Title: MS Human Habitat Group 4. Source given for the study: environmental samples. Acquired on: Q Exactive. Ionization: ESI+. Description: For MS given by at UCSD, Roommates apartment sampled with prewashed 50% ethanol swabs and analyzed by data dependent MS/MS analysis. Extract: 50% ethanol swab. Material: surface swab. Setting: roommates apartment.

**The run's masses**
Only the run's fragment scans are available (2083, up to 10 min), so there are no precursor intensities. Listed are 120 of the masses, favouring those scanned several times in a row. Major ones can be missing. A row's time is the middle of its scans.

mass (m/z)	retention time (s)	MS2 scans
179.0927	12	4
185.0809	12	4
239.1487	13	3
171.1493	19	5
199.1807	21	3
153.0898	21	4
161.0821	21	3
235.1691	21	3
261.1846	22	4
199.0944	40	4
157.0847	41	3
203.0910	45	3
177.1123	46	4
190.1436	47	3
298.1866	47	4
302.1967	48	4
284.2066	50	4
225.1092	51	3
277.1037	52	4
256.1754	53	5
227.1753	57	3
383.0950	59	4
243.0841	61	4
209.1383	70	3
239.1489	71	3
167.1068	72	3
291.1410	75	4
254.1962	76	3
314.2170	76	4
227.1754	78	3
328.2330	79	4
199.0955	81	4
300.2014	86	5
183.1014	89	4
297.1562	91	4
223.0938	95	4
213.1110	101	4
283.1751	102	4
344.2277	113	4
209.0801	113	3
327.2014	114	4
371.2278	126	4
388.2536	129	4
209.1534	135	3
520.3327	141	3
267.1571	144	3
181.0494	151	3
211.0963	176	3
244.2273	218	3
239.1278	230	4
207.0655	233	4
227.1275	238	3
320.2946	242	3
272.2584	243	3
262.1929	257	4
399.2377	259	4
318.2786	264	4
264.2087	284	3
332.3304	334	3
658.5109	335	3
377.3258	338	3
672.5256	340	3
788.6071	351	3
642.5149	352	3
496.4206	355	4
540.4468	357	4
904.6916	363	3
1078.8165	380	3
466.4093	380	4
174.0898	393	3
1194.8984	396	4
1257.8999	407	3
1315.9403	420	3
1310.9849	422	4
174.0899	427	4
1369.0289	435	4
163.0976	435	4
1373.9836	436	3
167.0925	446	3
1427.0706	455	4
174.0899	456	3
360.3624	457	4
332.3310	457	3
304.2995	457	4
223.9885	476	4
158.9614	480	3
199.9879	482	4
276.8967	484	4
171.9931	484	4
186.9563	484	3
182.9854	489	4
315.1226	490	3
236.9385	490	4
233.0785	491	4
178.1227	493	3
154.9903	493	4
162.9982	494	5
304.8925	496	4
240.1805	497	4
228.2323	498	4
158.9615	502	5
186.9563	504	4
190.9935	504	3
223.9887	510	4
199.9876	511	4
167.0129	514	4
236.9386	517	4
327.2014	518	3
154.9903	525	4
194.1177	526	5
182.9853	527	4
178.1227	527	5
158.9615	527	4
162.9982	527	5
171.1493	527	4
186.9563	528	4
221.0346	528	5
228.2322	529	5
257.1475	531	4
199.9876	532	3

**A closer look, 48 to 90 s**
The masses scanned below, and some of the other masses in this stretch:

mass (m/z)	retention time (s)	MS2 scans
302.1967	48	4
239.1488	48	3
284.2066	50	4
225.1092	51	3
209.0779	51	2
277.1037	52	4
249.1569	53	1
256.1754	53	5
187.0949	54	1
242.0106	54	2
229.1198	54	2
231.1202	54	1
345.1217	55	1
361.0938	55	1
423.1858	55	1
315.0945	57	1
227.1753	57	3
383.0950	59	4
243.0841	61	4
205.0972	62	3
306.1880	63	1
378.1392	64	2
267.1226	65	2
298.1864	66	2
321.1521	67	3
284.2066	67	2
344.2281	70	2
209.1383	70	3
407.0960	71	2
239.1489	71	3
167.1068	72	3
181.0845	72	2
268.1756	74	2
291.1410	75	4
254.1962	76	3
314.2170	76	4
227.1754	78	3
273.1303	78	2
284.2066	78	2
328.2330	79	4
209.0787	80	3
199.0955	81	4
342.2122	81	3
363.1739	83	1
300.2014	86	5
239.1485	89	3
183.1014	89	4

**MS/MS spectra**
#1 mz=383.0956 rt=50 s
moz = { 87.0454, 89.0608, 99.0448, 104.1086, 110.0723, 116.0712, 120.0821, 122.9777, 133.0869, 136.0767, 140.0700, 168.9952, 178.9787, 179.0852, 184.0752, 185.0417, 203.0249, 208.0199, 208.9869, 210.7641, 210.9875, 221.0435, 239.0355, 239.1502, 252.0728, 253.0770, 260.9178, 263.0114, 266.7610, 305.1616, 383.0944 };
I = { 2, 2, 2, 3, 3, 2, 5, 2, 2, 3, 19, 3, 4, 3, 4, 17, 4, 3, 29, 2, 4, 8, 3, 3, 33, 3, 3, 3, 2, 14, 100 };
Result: Losses from the precursor: C6H10O5 to 221.0435. Low-mass fragments fit 116.0712 C5H10NO2+, 99.0448 C5H7O2+. No formula scored well. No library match.

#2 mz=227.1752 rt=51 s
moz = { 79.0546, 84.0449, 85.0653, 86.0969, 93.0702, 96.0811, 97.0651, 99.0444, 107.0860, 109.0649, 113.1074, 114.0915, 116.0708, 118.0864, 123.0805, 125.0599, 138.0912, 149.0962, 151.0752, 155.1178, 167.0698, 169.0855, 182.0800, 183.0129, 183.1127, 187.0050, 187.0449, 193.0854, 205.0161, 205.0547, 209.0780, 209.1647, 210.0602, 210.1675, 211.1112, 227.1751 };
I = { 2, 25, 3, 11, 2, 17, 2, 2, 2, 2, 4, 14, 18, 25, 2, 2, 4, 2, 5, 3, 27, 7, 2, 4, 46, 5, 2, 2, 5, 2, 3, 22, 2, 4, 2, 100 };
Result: The ion is C12H23N2O2+.
Peak formulas, by exact mass:
  79.0546: C6H7+ loss of C6H16N2O2
  84.0449: C4H6NO+ loss of C8H17NO
  85.0653: C5H9O+ loss of C7H14N2O
  86.0969: C5H12N+ loss of C7H11NO2
  96.0811: C6H10N+ loss of C6H13NO2
  97.0651: C6H9O+ loss of C6H14N2O
  99.0444: C5H7O2+ loss of C7H16N2
  109.0649: C7H9O+ loss of C5H14N2O
  113.1074: C6H13N2+ loss of C6H10O2
  114.0915: C6H12NO+ loss of C6H11NO
  116.0708: C5H10NO2+ loss of C7H13N
  118.0864: C5H12NO2+ loss of C7H11N
  123.0805: C8H11O+ loss of C4H12N2O
  125.0599: C7H9O2+ loss of C5H14N2
  138.0912: C8H12NO+ loss of C4H11NO
  149.0962: C10H13O+
  155.1178: C8H15N2O+ loss of C4H8O
  183.1127: C9H15N2O2+ loss of C3H8
  209.1647: C12H21N2O+ loss of H2O
  227.1751: C12H23N2O2+ precursor

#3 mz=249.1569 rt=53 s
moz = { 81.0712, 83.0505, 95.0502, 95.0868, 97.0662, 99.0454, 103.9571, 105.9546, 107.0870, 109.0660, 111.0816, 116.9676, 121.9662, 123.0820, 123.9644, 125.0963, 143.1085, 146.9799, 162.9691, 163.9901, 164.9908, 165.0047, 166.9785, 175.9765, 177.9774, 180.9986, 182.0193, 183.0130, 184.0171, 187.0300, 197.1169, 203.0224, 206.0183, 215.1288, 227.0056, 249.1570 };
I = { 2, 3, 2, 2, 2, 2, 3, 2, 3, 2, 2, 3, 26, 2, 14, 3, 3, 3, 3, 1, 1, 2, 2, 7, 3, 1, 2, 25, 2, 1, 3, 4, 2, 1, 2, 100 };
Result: The ion is C12H22N2NaO2+. A better scan would help confirm this.

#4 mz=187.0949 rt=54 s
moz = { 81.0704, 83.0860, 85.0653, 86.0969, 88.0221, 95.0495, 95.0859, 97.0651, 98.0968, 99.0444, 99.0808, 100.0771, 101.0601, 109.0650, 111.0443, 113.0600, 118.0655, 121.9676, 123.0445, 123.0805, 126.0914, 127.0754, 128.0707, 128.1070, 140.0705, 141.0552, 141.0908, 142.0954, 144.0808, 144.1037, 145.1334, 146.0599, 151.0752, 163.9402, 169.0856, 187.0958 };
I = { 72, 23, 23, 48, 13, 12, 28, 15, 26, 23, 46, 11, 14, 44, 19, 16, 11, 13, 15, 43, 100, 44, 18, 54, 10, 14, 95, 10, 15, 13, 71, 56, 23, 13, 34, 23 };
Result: Losses from the precursor: H2O to 169.0856, CH2O2 to 141.0908. Low-mass fragments fit 141.0552 C7H9O3+, 140.0705 C7H10NO2+, 128.0707 C6H10NO2+, 127.0754 C7H11O2+, 126.0914 C7H12NO+, 123.0805 C8H11O+, 118.0655 C8H8N+, 113.0600 C6H9O2+, 111.0443 C6H7O2+, 109.0650 C7H9O+, 101.0601 C5H9O2+, 99.0808 C6H11O+, 99.0444 C5H7O2+, 97.0651 C6H9O+, 95.0859 C7H11+, 95.0495 C6H7O+. No formula scored well. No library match.

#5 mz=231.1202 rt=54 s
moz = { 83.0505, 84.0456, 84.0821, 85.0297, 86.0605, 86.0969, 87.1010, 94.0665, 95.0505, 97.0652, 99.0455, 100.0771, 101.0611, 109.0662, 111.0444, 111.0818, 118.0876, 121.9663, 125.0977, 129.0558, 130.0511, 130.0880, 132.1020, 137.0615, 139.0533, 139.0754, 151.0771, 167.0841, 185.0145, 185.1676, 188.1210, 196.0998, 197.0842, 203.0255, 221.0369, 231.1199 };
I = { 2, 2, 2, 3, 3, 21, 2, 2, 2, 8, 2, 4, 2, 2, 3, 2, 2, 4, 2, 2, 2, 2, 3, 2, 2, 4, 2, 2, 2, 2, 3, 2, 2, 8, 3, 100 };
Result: Low-mass fragments fit 86.0969 C5H12N+, 86.0605 C4H8NO+. Commonly read as 86.0969 (leucine or isoleucine immonium), though other structures fit. No formula scored well. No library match.

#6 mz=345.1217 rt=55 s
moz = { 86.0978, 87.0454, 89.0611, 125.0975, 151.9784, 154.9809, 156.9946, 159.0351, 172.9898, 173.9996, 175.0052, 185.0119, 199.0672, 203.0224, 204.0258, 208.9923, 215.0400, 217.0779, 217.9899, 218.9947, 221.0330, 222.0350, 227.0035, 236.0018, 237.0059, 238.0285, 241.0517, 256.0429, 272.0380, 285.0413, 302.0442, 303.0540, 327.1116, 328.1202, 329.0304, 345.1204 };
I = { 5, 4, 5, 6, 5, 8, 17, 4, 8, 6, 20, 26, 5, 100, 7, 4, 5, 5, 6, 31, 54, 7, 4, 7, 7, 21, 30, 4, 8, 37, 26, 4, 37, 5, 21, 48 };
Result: Losses from the precursor: H2O to 327.1116. Formula candidates: C13H21N4O5S+ 0.10. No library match.

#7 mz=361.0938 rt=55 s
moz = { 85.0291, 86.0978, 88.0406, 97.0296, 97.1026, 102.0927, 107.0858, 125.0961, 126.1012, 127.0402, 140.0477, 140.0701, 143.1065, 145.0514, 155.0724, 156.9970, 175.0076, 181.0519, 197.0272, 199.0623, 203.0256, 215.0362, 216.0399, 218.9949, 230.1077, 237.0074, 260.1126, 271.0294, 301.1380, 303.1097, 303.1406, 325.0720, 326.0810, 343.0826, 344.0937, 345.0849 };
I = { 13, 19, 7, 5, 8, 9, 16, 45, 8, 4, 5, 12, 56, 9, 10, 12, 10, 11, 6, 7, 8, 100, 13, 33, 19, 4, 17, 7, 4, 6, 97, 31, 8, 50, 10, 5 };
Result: Losses from the precursor: H2O to 343.0826, 2 H2O to 325.0720, C6H10O4 to 215.0362. Low-mass fragments fit 125.0961 C8H13O+, 107.0858 C8H11+, 85.0291 C4H5O2+. No formula scored well. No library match.

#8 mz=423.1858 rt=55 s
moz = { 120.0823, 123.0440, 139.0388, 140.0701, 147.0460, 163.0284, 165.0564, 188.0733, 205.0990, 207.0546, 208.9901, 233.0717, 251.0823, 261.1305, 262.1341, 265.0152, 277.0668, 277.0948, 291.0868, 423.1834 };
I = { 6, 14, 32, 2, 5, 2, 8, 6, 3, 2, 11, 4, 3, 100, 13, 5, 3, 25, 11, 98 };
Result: Likely formula C16H32O11 ([M+Na]+, ion C16H32NaO11+).
Peak formulas, by exact mass:
  123.0440: C7H7O2+
  139.0388: C7H7O3+
  261.1305: C10H22NaO6+ loss of C6H10O5
  423.1834: C16H32NaO11+ precursor

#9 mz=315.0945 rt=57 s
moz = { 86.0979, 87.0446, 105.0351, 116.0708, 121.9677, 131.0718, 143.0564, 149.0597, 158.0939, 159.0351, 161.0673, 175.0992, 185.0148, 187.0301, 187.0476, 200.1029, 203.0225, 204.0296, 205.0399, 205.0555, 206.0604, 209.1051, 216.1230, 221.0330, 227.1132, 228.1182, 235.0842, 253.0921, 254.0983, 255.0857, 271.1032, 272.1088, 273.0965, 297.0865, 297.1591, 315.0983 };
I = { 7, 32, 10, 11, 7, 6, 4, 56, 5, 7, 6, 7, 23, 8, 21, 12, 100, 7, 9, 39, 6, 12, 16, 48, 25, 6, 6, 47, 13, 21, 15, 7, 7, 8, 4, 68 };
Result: Low-mass fragments fit 116.0708 C5H10NO2+, 87.0446 C4H7O2+. No formula scored well. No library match.

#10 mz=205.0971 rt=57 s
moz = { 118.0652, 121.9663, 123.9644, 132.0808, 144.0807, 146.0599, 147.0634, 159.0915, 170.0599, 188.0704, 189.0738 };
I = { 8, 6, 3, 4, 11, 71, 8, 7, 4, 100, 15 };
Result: Putatively Tryptophan (C11H12N2O2, [M+H]+): NC(Cc1c[nH]c2ccccc12)C(=O)O Ambiguous: O=C(O)CNCc1c[nH]c2ccccc12 fits too. Belongs to Organoheterocyclic compounds > Indoles and derivatives.
Peak formulas, by exact mass:
  118.0652: C8H8N+ loss of C3H5NO2
  132.0808: C9H10N+ loss of C2H3NO2
  144.0807: C10H10N+ loss of CH3NO2
  146.0599: C9H8NO+ loss of C2H5NO
  159.0915: C10H11N2+ loss of CH2O2
  170.0599: C11H8NO+ loss of H2O + NH3
  188.0704: C11H10NO2+ loss of NH3

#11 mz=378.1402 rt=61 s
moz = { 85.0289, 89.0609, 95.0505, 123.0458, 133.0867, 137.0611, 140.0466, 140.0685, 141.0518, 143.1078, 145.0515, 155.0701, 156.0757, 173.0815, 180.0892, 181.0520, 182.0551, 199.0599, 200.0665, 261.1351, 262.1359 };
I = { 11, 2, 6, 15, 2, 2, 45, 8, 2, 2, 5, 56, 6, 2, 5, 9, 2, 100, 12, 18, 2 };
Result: Glucosyringic acid, COc1cc(C(=O)O)cc(OC)c1OC1OC(CO)C(O)C(O)C1O or a close isomer (C15H20O10, [M+NH4]+). Likely class: Tannins.
Peak formulas, by exact mass:
  85.0289: C4H5O2+
  140.0466: C7H8O3+•
  155.0701: C8H11O3+
  199.0599: C9H11O5+ loss of C6H13NO5
Ranked candidates for C15H20O10 [M+NH4]+:
  Glucosyringic acid, COc1cc(C(=O)O)cc(OC)c1OC1OC(CO)C(O)C(O)C1O 40%
  Benzoic acid + 1O, 2MeO, O-Hex, COc1cc(C(=O)OC2OC(CO)C(O)C(O)C2O)cc(OC)c1O 12%
  other 48%

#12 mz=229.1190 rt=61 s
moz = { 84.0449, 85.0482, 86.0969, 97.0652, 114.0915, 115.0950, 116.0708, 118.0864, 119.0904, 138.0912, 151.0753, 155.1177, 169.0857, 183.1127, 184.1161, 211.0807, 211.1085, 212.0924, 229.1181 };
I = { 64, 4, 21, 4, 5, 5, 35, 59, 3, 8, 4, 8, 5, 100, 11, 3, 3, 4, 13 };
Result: Tentative: Pyroglutamylvaline (C10H16N2O4, [M+H]+), CC(C)C(NC(=O)C1CCC(=O)N1)C(=O)O, or a close isomer. (Carboxylic acids and derivatives).
Peak formulas, by exact mass:
  84.0449: C4H6NO+ loss of C6H11NO3
  86.0969: C5H12N+ loss of C5H5NO4
  116.0708: C5H10NO2+ loss of C5H7NO2
  118.0864: C5H12NO2+ loss of C5H5NO2
  138.0912: C8H12NO+ loss of C2H5NO3
  155.1177: C8H15N2O+ loss of C2H2O3
  183.1127: C9H15N2O2+ loss of CH2O2
  211.1085: C10H15N2O3+ loss of H2O
  229.1181: C10H17N2O4+ precursor

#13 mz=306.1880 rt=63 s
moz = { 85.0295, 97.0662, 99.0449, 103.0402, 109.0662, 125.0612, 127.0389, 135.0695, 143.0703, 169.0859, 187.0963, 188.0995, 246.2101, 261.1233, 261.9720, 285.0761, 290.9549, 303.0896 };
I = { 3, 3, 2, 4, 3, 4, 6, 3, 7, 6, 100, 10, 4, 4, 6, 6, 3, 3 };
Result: The ion is C12H29NNaO6+. Another ion of the same compound would help confirm this.
Peak formulas, by exact mass:
  127.0389: C6H7O3+
  143.0703: C7H11O3+
  169.0859: C9H13O3+
  187.0963: C9H15O4+

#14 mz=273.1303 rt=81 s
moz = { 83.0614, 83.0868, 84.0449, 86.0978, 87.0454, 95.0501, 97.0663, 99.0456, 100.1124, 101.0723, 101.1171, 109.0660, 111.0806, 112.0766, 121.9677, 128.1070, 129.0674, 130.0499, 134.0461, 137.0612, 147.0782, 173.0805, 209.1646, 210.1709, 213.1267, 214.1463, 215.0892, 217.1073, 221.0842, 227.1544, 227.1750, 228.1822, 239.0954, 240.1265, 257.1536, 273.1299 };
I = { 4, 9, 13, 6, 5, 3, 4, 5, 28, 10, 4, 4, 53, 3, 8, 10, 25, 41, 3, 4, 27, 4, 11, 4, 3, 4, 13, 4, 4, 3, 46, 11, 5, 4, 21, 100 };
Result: Best ion formula, uncertain: C9H17N6O4+.
Peak formulas, by exact mass:
  83.0614: C4H7N2+ loss of C5H10N4O4
  84.0449: C4H6NO+ loss of C5H11N5O3
  100.1124: C6H14N+ loss of C3H3N5O4
  112.0766: C6H10NO+ loss of C3H7N5O3
  130.0499: C5H8NO3+ loss of C4H9N5O
  134.0461: C5H4N5+
  147.0782: C8H9N3+•
  215.0892: C6H11N6O3+ loss of C3H6O
  273.1299: C9H17N6O4+ precursor
Ranked candidates for C9H16N6O4 [M+H]+:
  [N-]=[N+]=NCCC(N)C(=O)NC(CCC(N)=O)C(=O)O (in silico) 11%
  other 89%

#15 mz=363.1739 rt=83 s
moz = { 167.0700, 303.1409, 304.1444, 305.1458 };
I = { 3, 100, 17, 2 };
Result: Formula candidates: C19H27N2O3S+ 0.15. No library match.

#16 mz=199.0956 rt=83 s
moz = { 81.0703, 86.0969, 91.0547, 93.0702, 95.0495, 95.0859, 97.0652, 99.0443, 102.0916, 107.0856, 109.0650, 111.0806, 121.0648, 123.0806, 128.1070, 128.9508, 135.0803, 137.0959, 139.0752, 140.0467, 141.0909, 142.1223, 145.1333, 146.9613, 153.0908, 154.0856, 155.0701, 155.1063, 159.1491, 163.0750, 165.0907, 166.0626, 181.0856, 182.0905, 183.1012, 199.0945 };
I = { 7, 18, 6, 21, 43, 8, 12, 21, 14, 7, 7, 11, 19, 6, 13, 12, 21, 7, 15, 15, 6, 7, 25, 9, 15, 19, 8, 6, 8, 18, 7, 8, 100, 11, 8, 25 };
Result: Losses from the precursor: H2O to 181.0856, 2 H2O to 163.0750, CH2O2 to 153.0908, CH2O2 + H2O to 135.0803. Low-mass fragments fit 141.0909 C8H13O2+, 123.0806 C8H11O+, 121.0648 C8H9O+, 111.0806 C7H11O+, 109.0650 C7H9O+, 107.0856 C8H11+, 99.0443 C5H7O2+, 97.0652 C6H9O+, 95.0859 C7H11+, 95.0495 C6H7O+, 93.0702 C7H9+, 91.0547 C7H7+, 81.0703 C6H9+. No formula scored well. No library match.

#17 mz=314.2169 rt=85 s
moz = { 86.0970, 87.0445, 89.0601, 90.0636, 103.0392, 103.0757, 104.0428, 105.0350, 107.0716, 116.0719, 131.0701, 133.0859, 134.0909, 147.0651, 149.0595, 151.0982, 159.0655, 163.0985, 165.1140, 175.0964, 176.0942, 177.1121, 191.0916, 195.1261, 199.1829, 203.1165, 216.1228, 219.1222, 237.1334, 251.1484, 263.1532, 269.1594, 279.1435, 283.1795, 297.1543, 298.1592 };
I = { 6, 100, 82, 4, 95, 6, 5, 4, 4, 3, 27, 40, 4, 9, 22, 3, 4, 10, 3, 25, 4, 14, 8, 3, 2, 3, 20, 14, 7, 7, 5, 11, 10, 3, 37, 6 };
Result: Best ion formula, uncertain: C13H32NO7+.
Peak formulas, by exact mass:
  87.0445: C4H7O2+
  89.0601: C4H9O2+
  103.0392: C4H7O3+
  103.0757: C5H11O2+
  131.0701: C6H11O3+
  147.0651: C6H11O4+
  149.0595: C9H9O2+
  159.0655: C7H11O4+
  216.1228: C10H18NO4+
  219.1222: C10H19O5+
  237.1334: C10H21O6+
  251.1484: C11H23O6+
  269.1594: C11H25O7+ loss of C2H7N

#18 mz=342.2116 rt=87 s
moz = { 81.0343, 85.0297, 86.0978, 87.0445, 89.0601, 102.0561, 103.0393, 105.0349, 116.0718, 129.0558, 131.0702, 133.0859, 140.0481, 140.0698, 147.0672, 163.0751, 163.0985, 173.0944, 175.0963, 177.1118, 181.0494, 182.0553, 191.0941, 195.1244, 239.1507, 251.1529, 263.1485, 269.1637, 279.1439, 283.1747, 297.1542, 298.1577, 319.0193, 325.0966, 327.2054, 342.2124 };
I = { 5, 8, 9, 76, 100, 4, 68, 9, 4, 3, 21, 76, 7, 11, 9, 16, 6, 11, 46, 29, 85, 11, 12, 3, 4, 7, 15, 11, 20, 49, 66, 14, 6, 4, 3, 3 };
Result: Best ion formula, uncertain: C14H32NO8+.
Peak formulas, by exact mass:
  81.0343: C5H5O+
  87.0445: C4H7O2+
  89.0601: C4H9O2+
  103.0393: C4H7O3+
  131.0702: C6H11O3+
  163.0751: C10H11O2+
  175.0963: C8H15O4+
  177.1118: C8H17O4+ loss of C6H15NO4
  181.0494: C9H9O4+
  263.1485: C12H23O6+
  279.1439: C12H23O7+
  283.1747: C12H27O7+ loss of C2H5NO
  297.1542: C12H25O8+ loss of C2H7N
  342.2124: C14H32NO8+ precursor

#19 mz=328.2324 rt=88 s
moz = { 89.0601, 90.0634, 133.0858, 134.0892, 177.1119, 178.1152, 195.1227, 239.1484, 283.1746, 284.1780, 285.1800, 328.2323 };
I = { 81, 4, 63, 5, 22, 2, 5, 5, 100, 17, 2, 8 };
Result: [M+NH4]+ of C14H30O7; best candidate, uncertain: CCOCCOCCOCCOCCOCCOCCO. Likely class: Organooxygen compounds.
Peak formulas, by exact mass:
  89.0601: C4H9O2+
  177.1119: C8H17O4+
  195.1227: C8H19O5+ loss of C6H15NO2
  239.1484: C10H23O6+ loss of C4H11NO
  283.1746: C12H27O7+ loss of C2H7N
  328.2323: C14H34NO7+ precursor
Ranked candidates for C14H30O7 [M+NH4]+:
  CCOCCOCCOCCOCCOCCOCCO 62%
  other 38%

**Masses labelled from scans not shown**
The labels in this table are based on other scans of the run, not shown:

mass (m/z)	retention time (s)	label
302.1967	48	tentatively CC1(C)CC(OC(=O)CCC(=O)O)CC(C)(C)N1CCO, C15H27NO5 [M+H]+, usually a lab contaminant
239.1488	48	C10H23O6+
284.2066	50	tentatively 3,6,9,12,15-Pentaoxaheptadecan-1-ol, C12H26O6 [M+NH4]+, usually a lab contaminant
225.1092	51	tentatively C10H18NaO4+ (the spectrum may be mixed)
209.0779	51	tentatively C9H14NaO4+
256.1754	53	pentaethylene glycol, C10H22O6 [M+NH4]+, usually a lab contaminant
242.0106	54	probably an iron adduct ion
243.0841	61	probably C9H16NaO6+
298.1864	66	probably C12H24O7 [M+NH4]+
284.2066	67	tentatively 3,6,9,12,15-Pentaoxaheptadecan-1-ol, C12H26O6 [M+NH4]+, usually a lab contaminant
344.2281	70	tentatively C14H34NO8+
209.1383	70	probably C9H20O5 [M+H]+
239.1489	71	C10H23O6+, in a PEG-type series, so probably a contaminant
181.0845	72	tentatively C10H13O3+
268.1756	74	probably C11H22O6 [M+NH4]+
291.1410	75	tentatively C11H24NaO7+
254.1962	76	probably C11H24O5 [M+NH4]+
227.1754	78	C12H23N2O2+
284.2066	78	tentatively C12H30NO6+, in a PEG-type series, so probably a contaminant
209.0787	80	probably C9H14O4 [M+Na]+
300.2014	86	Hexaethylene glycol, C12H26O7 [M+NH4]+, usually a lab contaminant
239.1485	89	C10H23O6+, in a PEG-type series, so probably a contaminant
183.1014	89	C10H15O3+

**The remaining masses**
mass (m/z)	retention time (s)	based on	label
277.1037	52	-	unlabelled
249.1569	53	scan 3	probably C12H22N2NaO2+
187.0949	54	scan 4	unlabelled
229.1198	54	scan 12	tentatively Pyroglutamylvaline or an isomer, C10H16N2O4 [M+H]+
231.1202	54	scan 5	unlabelled
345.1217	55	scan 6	unlabelled
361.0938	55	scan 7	unlabelled
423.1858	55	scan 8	probably C16H32O11 [M+Na]+
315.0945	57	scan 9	unlabelled
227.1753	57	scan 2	C12H23N2O2+
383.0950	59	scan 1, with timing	probably [M+Na]+ of the molecule that gives 378.1392 (Glucosyringic acid or an isomer)
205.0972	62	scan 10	putatively Tryptophan or an isomer, C11H12N2O2 [M+H]+
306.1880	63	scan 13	probably C12H29NNaO6+
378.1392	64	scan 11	Glucosyringic acid or an isomer, C15H20O10 [M+NH4]+
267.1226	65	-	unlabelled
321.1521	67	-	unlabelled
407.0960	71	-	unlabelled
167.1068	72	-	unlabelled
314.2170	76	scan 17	tentatively C13H32NO7+
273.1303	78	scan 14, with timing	tentatively C9H17N6O4+, though it may just be [M+Na]+ of the molecule that gives 268.1756 (C11H22O6)
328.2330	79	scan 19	tentatively CCOCCOCCOCCOCCOCCOCCO, C14H30O7 [M+NH4]+, usually a lab contaminant
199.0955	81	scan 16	unlabelled
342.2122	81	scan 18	tentatively C14H32NO8+
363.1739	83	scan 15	unlabelled

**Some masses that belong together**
- At 64 s, 2 masses probably come from one molecule, Glucosyringic acid or an isomer (C15H20O10): 378.1392 [M+NH4]+ and 383.0950 [M+Na]+.